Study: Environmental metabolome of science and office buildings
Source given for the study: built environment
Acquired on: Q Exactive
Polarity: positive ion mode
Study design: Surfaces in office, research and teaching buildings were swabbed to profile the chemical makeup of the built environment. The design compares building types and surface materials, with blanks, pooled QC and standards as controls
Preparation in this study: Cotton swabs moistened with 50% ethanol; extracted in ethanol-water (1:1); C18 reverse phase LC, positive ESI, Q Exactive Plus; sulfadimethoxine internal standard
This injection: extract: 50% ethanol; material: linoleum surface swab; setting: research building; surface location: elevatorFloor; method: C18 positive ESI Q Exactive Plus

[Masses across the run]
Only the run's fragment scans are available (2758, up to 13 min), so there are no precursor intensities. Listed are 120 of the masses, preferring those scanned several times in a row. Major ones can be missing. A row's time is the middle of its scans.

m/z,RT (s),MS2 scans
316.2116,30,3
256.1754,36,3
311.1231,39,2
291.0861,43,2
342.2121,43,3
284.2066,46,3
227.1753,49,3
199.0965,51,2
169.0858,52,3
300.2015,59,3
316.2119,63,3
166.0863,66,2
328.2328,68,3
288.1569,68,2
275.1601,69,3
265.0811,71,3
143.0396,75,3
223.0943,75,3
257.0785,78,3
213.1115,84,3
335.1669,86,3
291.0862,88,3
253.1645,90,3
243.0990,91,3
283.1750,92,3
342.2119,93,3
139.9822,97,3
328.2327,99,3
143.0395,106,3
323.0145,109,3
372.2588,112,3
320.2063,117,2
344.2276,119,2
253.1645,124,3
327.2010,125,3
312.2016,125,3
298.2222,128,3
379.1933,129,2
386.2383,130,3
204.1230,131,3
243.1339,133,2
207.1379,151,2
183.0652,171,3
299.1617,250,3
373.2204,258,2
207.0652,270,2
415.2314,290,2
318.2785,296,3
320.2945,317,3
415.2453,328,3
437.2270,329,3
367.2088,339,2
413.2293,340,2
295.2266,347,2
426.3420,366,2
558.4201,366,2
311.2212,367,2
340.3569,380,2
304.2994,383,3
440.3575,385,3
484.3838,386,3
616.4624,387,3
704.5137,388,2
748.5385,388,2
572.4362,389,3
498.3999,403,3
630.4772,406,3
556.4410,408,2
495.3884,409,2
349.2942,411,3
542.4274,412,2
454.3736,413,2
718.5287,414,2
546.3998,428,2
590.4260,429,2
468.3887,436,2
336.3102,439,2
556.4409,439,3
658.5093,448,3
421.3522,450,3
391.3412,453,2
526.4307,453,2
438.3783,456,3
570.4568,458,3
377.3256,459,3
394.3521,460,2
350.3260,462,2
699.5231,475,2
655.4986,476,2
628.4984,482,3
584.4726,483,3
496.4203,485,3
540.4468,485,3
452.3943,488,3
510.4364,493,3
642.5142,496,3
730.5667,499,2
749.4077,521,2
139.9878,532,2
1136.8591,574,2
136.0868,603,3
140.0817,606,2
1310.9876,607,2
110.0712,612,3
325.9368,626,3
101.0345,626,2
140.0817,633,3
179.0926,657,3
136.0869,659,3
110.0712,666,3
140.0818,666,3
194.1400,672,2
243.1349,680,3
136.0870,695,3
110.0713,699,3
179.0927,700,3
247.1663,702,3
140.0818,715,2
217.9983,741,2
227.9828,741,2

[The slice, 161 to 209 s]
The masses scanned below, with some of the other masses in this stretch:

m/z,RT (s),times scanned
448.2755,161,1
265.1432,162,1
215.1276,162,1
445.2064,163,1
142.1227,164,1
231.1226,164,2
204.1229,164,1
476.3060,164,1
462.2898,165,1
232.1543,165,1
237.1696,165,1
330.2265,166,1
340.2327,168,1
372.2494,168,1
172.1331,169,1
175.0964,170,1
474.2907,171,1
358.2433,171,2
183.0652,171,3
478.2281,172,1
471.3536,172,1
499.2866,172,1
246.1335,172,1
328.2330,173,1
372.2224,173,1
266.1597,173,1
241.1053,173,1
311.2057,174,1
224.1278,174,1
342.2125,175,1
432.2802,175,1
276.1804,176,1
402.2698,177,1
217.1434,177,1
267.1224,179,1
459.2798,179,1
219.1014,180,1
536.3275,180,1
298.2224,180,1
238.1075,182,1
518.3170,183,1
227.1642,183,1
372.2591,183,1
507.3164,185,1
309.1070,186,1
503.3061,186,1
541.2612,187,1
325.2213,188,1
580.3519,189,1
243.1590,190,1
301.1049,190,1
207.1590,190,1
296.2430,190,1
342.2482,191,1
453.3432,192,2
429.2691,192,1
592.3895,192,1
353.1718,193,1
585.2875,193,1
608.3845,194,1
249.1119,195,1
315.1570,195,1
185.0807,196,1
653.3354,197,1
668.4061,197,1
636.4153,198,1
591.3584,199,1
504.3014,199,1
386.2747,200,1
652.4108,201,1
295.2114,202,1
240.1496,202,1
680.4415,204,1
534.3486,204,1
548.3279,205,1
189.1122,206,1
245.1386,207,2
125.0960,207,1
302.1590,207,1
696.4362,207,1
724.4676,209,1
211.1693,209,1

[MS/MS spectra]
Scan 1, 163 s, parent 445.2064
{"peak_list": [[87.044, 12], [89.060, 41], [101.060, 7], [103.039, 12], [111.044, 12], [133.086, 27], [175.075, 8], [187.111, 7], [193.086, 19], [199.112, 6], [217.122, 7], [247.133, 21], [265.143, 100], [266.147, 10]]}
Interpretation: Precursor loses C6H12O6 to 265.143. [M+H]+ of C21H32O10; probably dihydrophaseic acid 4-O-glucoside, CC(C=CC1(O)C2(C)COC1(C)CC(OC1OC(CO)C(O)C(O)C1O)C2)=CC(=O)O or a near isomer. (p = 0.75)

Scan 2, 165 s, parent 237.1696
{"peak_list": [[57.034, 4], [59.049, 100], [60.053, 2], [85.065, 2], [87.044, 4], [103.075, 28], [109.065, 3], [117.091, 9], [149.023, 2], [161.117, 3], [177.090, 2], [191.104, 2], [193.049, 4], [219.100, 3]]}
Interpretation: Likely formula C11H24O5 ([M+H]+, ion C11H25O5+). (p = 0.96)

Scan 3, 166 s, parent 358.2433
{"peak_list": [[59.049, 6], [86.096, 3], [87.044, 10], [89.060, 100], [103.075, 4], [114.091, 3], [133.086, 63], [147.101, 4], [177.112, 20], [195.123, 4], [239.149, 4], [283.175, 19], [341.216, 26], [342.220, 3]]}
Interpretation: Assigned ions: 341.216 C15H33O8+, 283.175 C12H27O7+, 177.112 C8H17O4+, 89.060 C4H9O2+, 87.044 C4H7O2+, 59.049 C3H7O+. Likely formula C15H32O8 ([M+NH4]+, ion C15H36NO8+). (p = 0.98)

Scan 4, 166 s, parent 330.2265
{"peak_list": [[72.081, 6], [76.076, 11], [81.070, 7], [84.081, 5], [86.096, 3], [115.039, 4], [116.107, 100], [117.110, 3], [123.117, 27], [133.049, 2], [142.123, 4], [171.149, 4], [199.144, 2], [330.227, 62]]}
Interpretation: Likely formula C17H31NO5 ([M+H]+, ion C17H32NO5+). (p = 0.95). Likely class: Fatty Acyls.
Structure candidates for C17H31NO5 [M+H]+, most likely first:
  0.09 COCCN1C(C)(C)CC(OC(=O)CCCC(=O)O)CC1(C)C (in silico)
  0.06 COCCN1C(C)(C)CC(OC(=O)CCC(=O)OC)CC1(C)C (in silico)
  0.85 something else

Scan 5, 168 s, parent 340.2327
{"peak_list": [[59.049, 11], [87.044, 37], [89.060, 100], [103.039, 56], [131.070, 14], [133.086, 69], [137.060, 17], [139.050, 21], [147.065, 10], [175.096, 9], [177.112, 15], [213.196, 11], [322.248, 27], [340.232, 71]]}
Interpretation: The ion is C15H34NO7+. This ion alone may not settle the call. (p = 0.97)

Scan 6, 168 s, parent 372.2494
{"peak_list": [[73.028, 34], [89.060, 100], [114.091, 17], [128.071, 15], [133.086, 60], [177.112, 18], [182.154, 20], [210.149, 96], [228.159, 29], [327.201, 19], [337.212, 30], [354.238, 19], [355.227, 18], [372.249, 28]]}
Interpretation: Fragment formulas: 337.212 C18H29N2O4+, 228.159 C12H22NO3+, 210.149 C12H20NO2+, 73.028 C3H5O2+. Likely formula C18H33N3O5 ([M+H]+, ion C18H34N3O5+). (p = 0.78). Likely class: Fatty Acyls.
Structure candidates for C18H33N3O5 [M+H]+, most likely first:
  0.12 NC(=O)CCCCC(=O)NCCCCCCNC(=O)CCCCC(=O)O (in silico)
  0.88 something else

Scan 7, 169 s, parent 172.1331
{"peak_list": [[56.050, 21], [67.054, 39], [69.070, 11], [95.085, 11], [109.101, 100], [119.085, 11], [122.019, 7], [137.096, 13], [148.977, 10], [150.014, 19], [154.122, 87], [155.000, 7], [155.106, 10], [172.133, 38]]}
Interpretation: Assigned ions: 154.122 C9H16NO+, 109.101 C8H13+, 67.054 C5H7+, 56.050 C3H6N+. The ion is C9H18NO2+. (p = 1.00)

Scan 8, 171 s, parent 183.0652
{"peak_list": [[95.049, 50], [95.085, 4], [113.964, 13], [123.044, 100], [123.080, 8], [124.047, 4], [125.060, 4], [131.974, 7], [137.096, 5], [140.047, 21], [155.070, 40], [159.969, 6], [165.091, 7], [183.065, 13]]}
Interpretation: Peaks explained: 155.070 C8H11O3+, 123.044 C7H7O2+, 95.085 C7H11+, 95.049 C6H7O+. Likely formula C9H10O4 ([M+H]+, ion C9H11O4+). (p = 0.96).
Structure candidates for C9H10O4 [M+H]+, most likely first:
  0.28 Syringaldehyde, COc1cc(C=O)cc(OC)c1O
  0.03 5-hydroxy-2,4-dimethoxybenzaldehyde, COc1cc(OC)c(C=O)cc1O
  0.03 4-hydroxy-2,5-dimethoxybenzaldehyde, COc1cc(C=O)c(OC)cc1O
  0.66 something else

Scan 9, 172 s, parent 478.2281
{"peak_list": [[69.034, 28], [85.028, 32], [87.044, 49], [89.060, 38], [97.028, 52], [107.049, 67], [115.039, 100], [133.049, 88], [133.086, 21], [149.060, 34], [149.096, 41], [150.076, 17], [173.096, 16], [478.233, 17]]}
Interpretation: [M+NH4]+ of C21H32O11; a weak lead is CC(CCc1ccc(O)cc1)OC1OC(COC2OCC(O)(CO)C2O)C(O)C(O)C1O or something close to it. (p = 0.62)

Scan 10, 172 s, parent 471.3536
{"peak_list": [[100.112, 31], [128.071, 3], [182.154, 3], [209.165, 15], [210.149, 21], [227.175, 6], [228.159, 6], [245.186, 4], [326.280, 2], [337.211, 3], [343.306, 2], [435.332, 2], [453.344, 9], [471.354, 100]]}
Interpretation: Precursor loses H2O to 453.344. Fragment formulas: 453.344 C24H45N4O4+, 228.159 C12H22NO3+, 227.175 C12H23N2O2+, 210.149 C12H20NO2+, 209.165 C12H21N2O+, 100.112 C6H14N+. [M+H]+ of C24H46N4O5; a weak lead is NCCCCCCNC(=O)CCCCC(=O)NCCCCCCNC(=O)CCCCC(=O)O or something close to it. (p = 0.52).
Structure candidates for C24H46N4O5 [M+H]+, most likely first:
  0.40 NCCCCCCNC(=O)CCCCC(=O)NCCCCCCNC(=O)CCCCC(=O)O
  0.60 something else

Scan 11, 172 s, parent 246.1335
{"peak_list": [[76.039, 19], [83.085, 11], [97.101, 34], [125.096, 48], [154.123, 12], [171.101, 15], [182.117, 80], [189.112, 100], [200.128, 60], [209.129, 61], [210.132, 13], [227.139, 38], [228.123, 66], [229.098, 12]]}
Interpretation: Level 3: related to the [M+H]+ ion of Suberyl glycine, O=C(O)CCCCCCC(O)=NCC(=O)O, with +CH2 (+14.0157 Da). 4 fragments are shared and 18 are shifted. That gives C11H19NO5 ([M+H]+). Treat the relationship as a lead only.

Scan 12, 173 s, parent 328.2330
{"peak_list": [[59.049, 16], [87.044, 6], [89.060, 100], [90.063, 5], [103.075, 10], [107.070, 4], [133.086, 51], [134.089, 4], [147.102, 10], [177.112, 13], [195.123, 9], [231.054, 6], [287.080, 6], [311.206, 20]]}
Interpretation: Assigned ions: 311.206 C14H31O7+, 177.112 C8H17O4+, 89.060 C4H9O2+, 59.049 C3H7O+. Likely formula C14H30O7 ([M+NH4]+, ion C14H34NO7+). (p = 0.97).
Structure candidates for C14H30O7 [M+NH4]+, most likely first:
  0.10 OCCCOCCOCCOCCOCCOCCCO
  0.05 OCCCOCCCOCCOCCOCCOCCO (in silico)
  0.04 CC(O)COC(C)COCCOCCOCCOCCO (in silico)
  0.81 something else

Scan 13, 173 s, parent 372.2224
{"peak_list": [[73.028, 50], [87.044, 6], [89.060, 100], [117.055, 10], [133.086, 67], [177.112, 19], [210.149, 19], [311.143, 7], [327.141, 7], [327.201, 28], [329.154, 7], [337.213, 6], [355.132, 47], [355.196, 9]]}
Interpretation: Likely formula C15H30O9 ([M+NH4]+, ion C15H34NO9+). (p = 0.94).
Structure candidates for C15H30O9 [M+NH4]+, most likely first:
  0.12 O=C(O)CCOCCOCCOCCOCCOCCOCCO
  0.09 O=COCCOCCOCCOCCOCCOCCOCCO (in silico)
  0.79 something else

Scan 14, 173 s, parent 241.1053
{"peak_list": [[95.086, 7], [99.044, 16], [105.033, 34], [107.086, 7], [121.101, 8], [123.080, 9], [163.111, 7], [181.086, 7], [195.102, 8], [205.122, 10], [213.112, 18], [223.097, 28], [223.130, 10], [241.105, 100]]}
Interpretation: By mass alone: 163.111 C11H15O+, 123.080 C8H11O+, 121.101 C9H13+, 99.044 C5H7O2+, 95.086 C7H11+. No formula scored well. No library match.

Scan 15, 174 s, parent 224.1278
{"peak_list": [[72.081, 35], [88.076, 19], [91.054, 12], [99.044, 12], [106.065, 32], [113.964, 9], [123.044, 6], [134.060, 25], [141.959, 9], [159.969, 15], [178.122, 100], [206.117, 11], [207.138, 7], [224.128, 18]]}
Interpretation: The ion is C12H18NO3+. (p = 1.00)

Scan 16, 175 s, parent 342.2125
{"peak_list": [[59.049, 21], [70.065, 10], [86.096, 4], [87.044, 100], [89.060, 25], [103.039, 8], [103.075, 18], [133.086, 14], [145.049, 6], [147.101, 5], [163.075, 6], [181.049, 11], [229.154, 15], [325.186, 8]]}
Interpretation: Likely formula C14H28O8 ([M+NH4]+, ion C14H32NO8+). (p = 0.96).
Structure candidates for C14H28O8 [M+NH4]+, most likely first:
  0.19 COCCOCCOCCOCCOCCOCC(=O)OC
  0.04 formylmethyl hexaethylene glycol, O=CCOCCOCCOCCOCCOCCOCCO
  0.04 COC(=O)CCOCCOCCOCCOCCOCCO
  0.73 something else

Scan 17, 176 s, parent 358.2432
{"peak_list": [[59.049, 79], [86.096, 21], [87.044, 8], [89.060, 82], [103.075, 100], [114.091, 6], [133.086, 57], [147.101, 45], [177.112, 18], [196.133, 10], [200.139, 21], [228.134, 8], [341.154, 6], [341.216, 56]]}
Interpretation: The ion is C15H36NO8+. (p = 1.00)

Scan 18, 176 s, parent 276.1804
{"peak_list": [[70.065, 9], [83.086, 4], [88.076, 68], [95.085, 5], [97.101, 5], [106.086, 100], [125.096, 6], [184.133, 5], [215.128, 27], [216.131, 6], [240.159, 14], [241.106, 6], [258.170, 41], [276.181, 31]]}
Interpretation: Fragment formulas: 106.086 C4H12NO2+, 88.076 C4H10NO+. Likely formula C13H25NO5 ([M+H]+, ion C13H26NO5+). (p = 0.96).
Structure candidates for C13H25NO5 [M+H]+, most likely first:
  0.19 O=C(O)CCCCCCCC(=O)OCCNCCO (in silico)
  0.05 O=C(O)CCCCCCCC(=O)N(CCO)CCO (in silico)
  0.76 something else

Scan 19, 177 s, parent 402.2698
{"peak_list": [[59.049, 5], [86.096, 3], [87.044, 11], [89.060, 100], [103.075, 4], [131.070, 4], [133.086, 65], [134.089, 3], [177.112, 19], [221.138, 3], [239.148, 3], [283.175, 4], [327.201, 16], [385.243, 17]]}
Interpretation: Assigned ions: 385.243 C17H37O9+, 327.201 C14H31O8+, 177.112 C8H17O4+, 89.060 C4H9O2+, 87.044 C4H7O2+, 59.049 C3H7O+. Likely formula C17H36O9 ([M+NH4]+, ion C17H40NO9+). (p = 0.96).
Structure candidates for C17H36O9 [M+NH4]+, most likely first:
  0.23 COCCOCCOCCOCCOCCOCCOCCOCCO
  0.06 OCCOCCOCCOCCCOCCOCCOCCOCCO (in silico)
  0.03 OCCOCCOCCCOCCOCCOCCOCCOCCO (in silico)
  0.68 something else

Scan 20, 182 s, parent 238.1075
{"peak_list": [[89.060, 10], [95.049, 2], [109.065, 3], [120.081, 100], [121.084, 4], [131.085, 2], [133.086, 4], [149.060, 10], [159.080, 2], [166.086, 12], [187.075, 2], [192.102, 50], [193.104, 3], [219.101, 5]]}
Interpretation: Precursor loses CH2O2 to 192.102. [M+H]+ of C12H15NO4; best candidate, uncertain: N-lactoyl-phenylalanine, CC(O)C(=O)NC(Cc1ccccc1)C(=O)O. (p = 0.58).
Structure candidates for C12H15NO4 [M+H]+, most likely first:
  0.58 N-lactoyl-phenylalanine, CC(O)C(=O)NC(Cc1ccccc1)C(=O)O
  0.07 3-hydroxypropionyl phenylalanine, O=C(CCO)NC(Cc1ccccc1)C(=O)O
  0.35 something else

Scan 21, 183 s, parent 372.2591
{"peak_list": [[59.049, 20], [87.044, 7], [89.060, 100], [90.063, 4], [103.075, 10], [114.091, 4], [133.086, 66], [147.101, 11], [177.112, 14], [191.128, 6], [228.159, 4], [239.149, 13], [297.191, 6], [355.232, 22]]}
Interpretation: Assigned ions: 355.232 C16H35O8+, 239.149 C10H23O6+, 177.112 C8H17O4+, 147.101 C7H15O3+, 89.060 C4H9O2+, 59.049 C3H7O+. Likely formula C16H34O8 ([M+NH4]+, ion C16H38NO8+). (p = 0.98). Likely class: Organooxygen compounds.
Structure candidates for C16H34O8 [M+NH4]+, most likely first:
  0.08 COCCOCCOCCOCCOCCOCCOCCOC
  0.06 CC(O)COC(C)COCCOCCOCCOCCOCCO (in silico)
  0.04 OCCCOCCOCCOCCOCCOCCOCCCO
  0.82 something else

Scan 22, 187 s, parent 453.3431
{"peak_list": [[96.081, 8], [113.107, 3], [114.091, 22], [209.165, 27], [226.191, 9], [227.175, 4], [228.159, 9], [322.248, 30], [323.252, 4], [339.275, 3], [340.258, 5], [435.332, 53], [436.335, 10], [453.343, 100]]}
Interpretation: The ion is C24H45N4O4+. (p = 0.99)

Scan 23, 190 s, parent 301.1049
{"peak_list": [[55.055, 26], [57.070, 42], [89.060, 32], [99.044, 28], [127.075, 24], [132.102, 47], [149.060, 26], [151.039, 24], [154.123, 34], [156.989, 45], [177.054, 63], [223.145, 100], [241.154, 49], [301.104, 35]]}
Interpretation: By mass alone: 154.123 C9H16NO+, 132.102 C6H14NO2+, 99.044 C5H7O2+, 89.060 C4H9O2+, 57.070 C4H9+. No formula scored well. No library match.

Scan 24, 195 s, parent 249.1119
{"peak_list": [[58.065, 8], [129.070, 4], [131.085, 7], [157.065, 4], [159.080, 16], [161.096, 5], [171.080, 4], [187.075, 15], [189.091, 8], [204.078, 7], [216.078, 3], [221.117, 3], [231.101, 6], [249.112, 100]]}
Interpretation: Assigned ions: 189.091 C12H13O2+, 187.075 C12H11O2+, 159.080 C11H11O+, 131.085 C10H11+. The ion is C14H17O4+. (p = 1.00)

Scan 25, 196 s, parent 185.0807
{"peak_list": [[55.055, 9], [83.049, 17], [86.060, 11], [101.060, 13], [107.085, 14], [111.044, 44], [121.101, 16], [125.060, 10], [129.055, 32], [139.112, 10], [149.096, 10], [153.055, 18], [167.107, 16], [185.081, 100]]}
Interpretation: Assigned product ions: 153.055 C8H9O3+, 129.055 C6H9O3+, 111.044 C6H7O2+. The ion is C9H13O4+. Possibly formed in the source. (p = 0.99)

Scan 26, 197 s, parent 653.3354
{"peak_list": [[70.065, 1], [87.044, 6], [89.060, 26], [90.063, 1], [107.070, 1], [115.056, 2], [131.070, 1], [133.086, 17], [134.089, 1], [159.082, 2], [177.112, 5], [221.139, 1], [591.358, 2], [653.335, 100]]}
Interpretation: Likely formula C28H54O15 ([M+Na]+, ion C28H54NaO15+). This ion alone may not settle the call. (p = 0.90)

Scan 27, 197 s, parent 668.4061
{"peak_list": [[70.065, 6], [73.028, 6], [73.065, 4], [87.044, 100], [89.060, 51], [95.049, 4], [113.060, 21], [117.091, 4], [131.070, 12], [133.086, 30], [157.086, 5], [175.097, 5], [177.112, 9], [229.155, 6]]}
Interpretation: Tentative composition C28H62NO16+. This ion alone may not settle the call. (p = 0.59)

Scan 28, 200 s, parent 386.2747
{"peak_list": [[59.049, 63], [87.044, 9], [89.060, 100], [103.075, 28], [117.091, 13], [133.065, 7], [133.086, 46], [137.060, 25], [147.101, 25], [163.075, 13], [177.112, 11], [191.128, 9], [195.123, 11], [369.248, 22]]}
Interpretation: Likely formula C17H36O8 ([M+NH4]+, ion C17H40NO8+). (p = 0.95)

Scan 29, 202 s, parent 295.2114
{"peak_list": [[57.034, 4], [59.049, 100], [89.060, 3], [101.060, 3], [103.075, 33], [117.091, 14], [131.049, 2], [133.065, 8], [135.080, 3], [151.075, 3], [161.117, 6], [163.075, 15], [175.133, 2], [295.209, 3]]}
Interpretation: Likely formula C14H30O6 ([M+H]+, ion C14H31O6+). (p = 0.94).
Structure candidates for C14H30O6 [M+H]+, most likely first:
  0.13 CC(O)COC(C)COC(C)COC(C)COCCO (in silico)
  0.87 something else

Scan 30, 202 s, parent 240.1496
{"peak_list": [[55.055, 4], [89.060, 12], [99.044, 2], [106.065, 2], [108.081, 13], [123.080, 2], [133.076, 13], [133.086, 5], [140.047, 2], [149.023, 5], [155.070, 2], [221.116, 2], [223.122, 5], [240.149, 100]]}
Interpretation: Fragment formulas: 108.081 C7H10N+, 106.065 C7H8N+, 55.055 C4H7+. [M+H]+ of C15H17N3; best candidate, uncertain: Ditolylguanidine, Cc1ccccc1N=C(N)Nc1ccccc1C.

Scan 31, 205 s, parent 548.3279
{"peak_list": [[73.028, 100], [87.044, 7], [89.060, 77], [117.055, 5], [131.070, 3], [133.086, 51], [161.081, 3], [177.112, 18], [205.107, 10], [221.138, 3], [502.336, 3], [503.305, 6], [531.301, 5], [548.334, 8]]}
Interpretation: Peaks explained: 503.305 C22H47O12+, 205.107 C9H17O5+, 177.112 C8H17O4+, 89.060 C4H9O2+, 87.044 C4H7O2+, 73.028 C3H5O2+. Likely formula C23H46O13 ([M+NH4]+, ion C23H50NO13+). (p = 0.88).
Structure candidates for C23H46O13 [M+NH4]+, most likely first:
  0.20 O=COCCOCCOCCOCCOCCOCCOCCOCCOCCOCCOCCO (in silico)
  0.80 something else

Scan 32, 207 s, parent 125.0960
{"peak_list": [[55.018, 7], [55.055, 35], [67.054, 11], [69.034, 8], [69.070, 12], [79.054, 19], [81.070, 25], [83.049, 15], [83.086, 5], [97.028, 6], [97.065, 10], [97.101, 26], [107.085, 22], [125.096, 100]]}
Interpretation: The ion is C8H13O+. (p = 1.00)

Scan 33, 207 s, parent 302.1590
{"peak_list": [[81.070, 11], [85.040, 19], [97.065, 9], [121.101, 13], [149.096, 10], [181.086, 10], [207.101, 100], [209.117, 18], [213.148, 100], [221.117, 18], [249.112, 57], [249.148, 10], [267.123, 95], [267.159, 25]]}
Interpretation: Precursor loses H2O + NH3 to 267.123. Fragment formulas: 267.123 C14H19O5+, 249.112 C14H17O4+, 213.148 C12H21O3+, 207.101 C12H15O3+. Tentative composition C14H24NO6+. (p = 0.61)

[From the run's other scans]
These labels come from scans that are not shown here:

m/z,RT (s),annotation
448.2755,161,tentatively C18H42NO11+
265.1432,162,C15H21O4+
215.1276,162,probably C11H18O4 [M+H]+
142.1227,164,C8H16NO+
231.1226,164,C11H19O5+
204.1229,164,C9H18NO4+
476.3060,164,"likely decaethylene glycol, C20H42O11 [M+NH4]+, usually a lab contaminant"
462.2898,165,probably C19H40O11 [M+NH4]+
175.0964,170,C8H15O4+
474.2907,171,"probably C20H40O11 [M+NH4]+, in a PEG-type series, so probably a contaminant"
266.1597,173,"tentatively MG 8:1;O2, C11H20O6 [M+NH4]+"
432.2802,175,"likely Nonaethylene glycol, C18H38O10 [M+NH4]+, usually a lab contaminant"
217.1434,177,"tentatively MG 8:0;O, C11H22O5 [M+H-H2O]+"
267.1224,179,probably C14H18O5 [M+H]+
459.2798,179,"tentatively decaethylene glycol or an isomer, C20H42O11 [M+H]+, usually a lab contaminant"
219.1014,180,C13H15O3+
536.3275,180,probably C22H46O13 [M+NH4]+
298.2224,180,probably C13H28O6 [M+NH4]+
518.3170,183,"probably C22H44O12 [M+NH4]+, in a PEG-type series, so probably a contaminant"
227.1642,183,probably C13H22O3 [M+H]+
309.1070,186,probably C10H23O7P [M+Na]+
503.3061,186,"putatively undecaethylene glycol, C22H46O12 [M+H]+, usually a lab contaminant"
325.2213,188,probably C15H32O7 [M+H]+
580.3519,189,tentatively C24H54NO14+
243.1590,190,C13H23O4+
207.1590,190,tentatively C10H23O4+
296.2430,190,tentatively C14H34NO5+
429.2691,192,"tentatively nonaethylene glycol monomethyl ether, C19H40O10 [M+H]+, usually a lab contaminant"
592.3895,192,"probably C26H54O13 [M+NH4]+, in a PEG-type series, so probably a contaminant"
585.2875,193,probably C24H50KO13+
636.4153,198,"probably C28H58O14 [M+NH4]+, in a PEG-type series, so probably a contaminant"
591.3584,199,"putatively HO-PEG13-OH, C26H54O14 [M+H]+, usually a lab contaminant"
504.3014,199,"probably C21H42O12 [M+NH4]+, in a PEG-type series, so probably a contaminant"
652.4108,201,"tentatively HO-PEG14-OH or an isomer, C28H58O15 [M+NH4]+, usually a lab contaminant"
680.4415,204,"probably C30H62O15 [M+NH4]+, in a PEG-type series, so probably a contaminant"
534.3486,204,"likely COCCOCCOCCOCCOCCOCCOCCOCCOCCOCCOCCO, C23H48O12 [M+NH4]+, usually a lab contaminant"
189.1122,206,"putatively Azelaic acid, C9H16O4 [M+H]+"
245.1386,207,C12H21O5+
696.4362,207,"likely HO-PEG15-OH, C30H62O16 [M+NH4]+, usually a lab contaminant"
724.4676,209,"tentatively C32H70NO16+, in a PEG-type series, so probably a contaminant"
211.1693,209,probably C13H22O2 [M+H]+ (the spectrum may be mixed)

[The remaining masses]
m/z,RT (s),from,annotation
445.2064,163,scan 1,"likely dihydrophaseic acid 4-O-glucoside or an isomer, C21H32O10 [M+H]+"
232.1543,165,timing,probably [M+NH4]+ of the molecule that gives 215.1276 (C11H18O4)
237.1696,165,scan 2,probably C11H24O5 [M+H]+
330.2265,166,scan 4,probably C17H31NO5 [M+H]+
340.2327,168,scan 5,probably C15H34NO7+
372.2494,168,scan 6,probably C18H33N3O5 [M+H]+
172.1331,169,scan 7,C9H18NO2+
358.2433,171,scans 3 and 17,"probably C15H32O8 [M+NH4]+, in a PEG-type series, so probably a contaminant"
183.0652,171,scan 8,probably C9H10O4 [M+H]+
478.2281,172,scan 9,"tentatively CC(CCc1ccc(O)cc1)OC1OC(COC2OCC(O)(CO)C2O)C(O)C(O)C1O or an isomer, C21H32O11 [M+NH4]+"
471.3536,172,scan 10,"tentatively NCCCCCCNC(=O)CCCCC(=O)NCCCCCCNC(=O)CCCCC(=O)O or an isomer, C24H46N4O5 [M+H]+, usually a lab contaminant"
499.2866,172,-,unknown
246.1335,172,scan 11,probably C11H19NO5 [M+H]+
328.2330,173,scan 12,"probably C14H30O7 [M+NH4]+, in a PEG-type series, so probably a contaminant"
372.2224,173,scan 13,"probably C15H30O9 [M+NH4]+, in a PEG-type series, so probably a contaminant"
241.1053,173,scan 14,unknown
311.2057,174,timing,"probably [M+H]+ of the molecule that gives 328.2330 (C14H30O7), in a PEG-type series, so probably a contaminant"
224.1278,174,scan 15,C12H18NO3+
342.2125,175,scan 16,probably C14H28O8 [M+NH4]+
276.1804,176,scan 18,probably C13H25NO5 [M+H]+
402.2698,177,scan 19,"probably C17H36O9 [M+NH4]+, in a PEG-type series, so probably a contaminant"
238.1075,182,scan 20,"tentatively N-lactoyl-phenylalanine, C12H15NO4 [M+H]+"
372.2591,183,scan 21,"probably C16H34O8 [M+NH4]+, in a PEG-type series, so probably a contaminant"
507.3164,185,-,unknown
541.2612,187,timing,"probably [M+K]+ of the molecule that gives 503.3061 (putatively undecaethylene glycol), usually a lab contaminant"
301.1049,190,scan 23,unknown
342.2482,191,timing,probably [M+NH4]+ of the molecule that gives 325.2213 (C15H32O7)
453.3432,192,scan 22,C24H45N4O4+
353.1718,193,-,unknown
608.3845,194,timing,"probably [M+NH4]+ of the molecule that gives 591.3584 (putatively HO-PEG13-OH), usually a lab contaminant"
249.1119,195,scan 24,C14H17O4+
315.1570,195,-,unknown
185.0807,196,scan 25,C9H13O4+
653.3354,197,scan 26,probably C28H54O15 [M+Na]+
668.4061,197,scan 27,tentatively C28H62NO16+
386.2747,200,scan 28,probably C17H36O8 [M+NH4]+
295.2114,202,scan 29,probably C14H30O6 [M+H]+
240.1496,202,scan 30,"tentatively Ditolylguanidine, C15H17N3 [M+H]+, usually a lab contaminant"
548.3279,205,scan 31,"probably C23H46O13 [M+NH4]+, in a PEG-type series, so probably a contaminant"
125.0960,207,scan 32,C8H13O+
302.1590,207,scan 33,tentatively C14H24NO6+

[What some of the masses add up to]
- At 162 s, 2 masses probably come from one molecule, C11H18O4: 215.1276 [M+H]+ and 232.1543 [M+NH4]+.
- At 173 s, 2 masses probably come from one molecule, C14H30O7, in a PEG-type series, so probably a contaminant: 328.2330 [M+NH4]+ and 311.2057 [M+H]+.
- At 186 s, 2 masses probably come from one molecule, putatively undecaethylene glycol (C22H46O12), usually a lab contaminant: 503.3061 [M+H]+ and 541.2612 [M+K]+.
- At 188 s, 2 masses probably come from one molecule, C15H32O7: 325.2213 [M+H]+ and 342.2482 [M+NH4]+.
- At 199 s, 2 masses probably come from one molecule, putatively HO-PEG13-OH (C26H54O14), usually a lab contaminant: 591.3584 [M+H]+ and 608.3845 [M+NH4]+.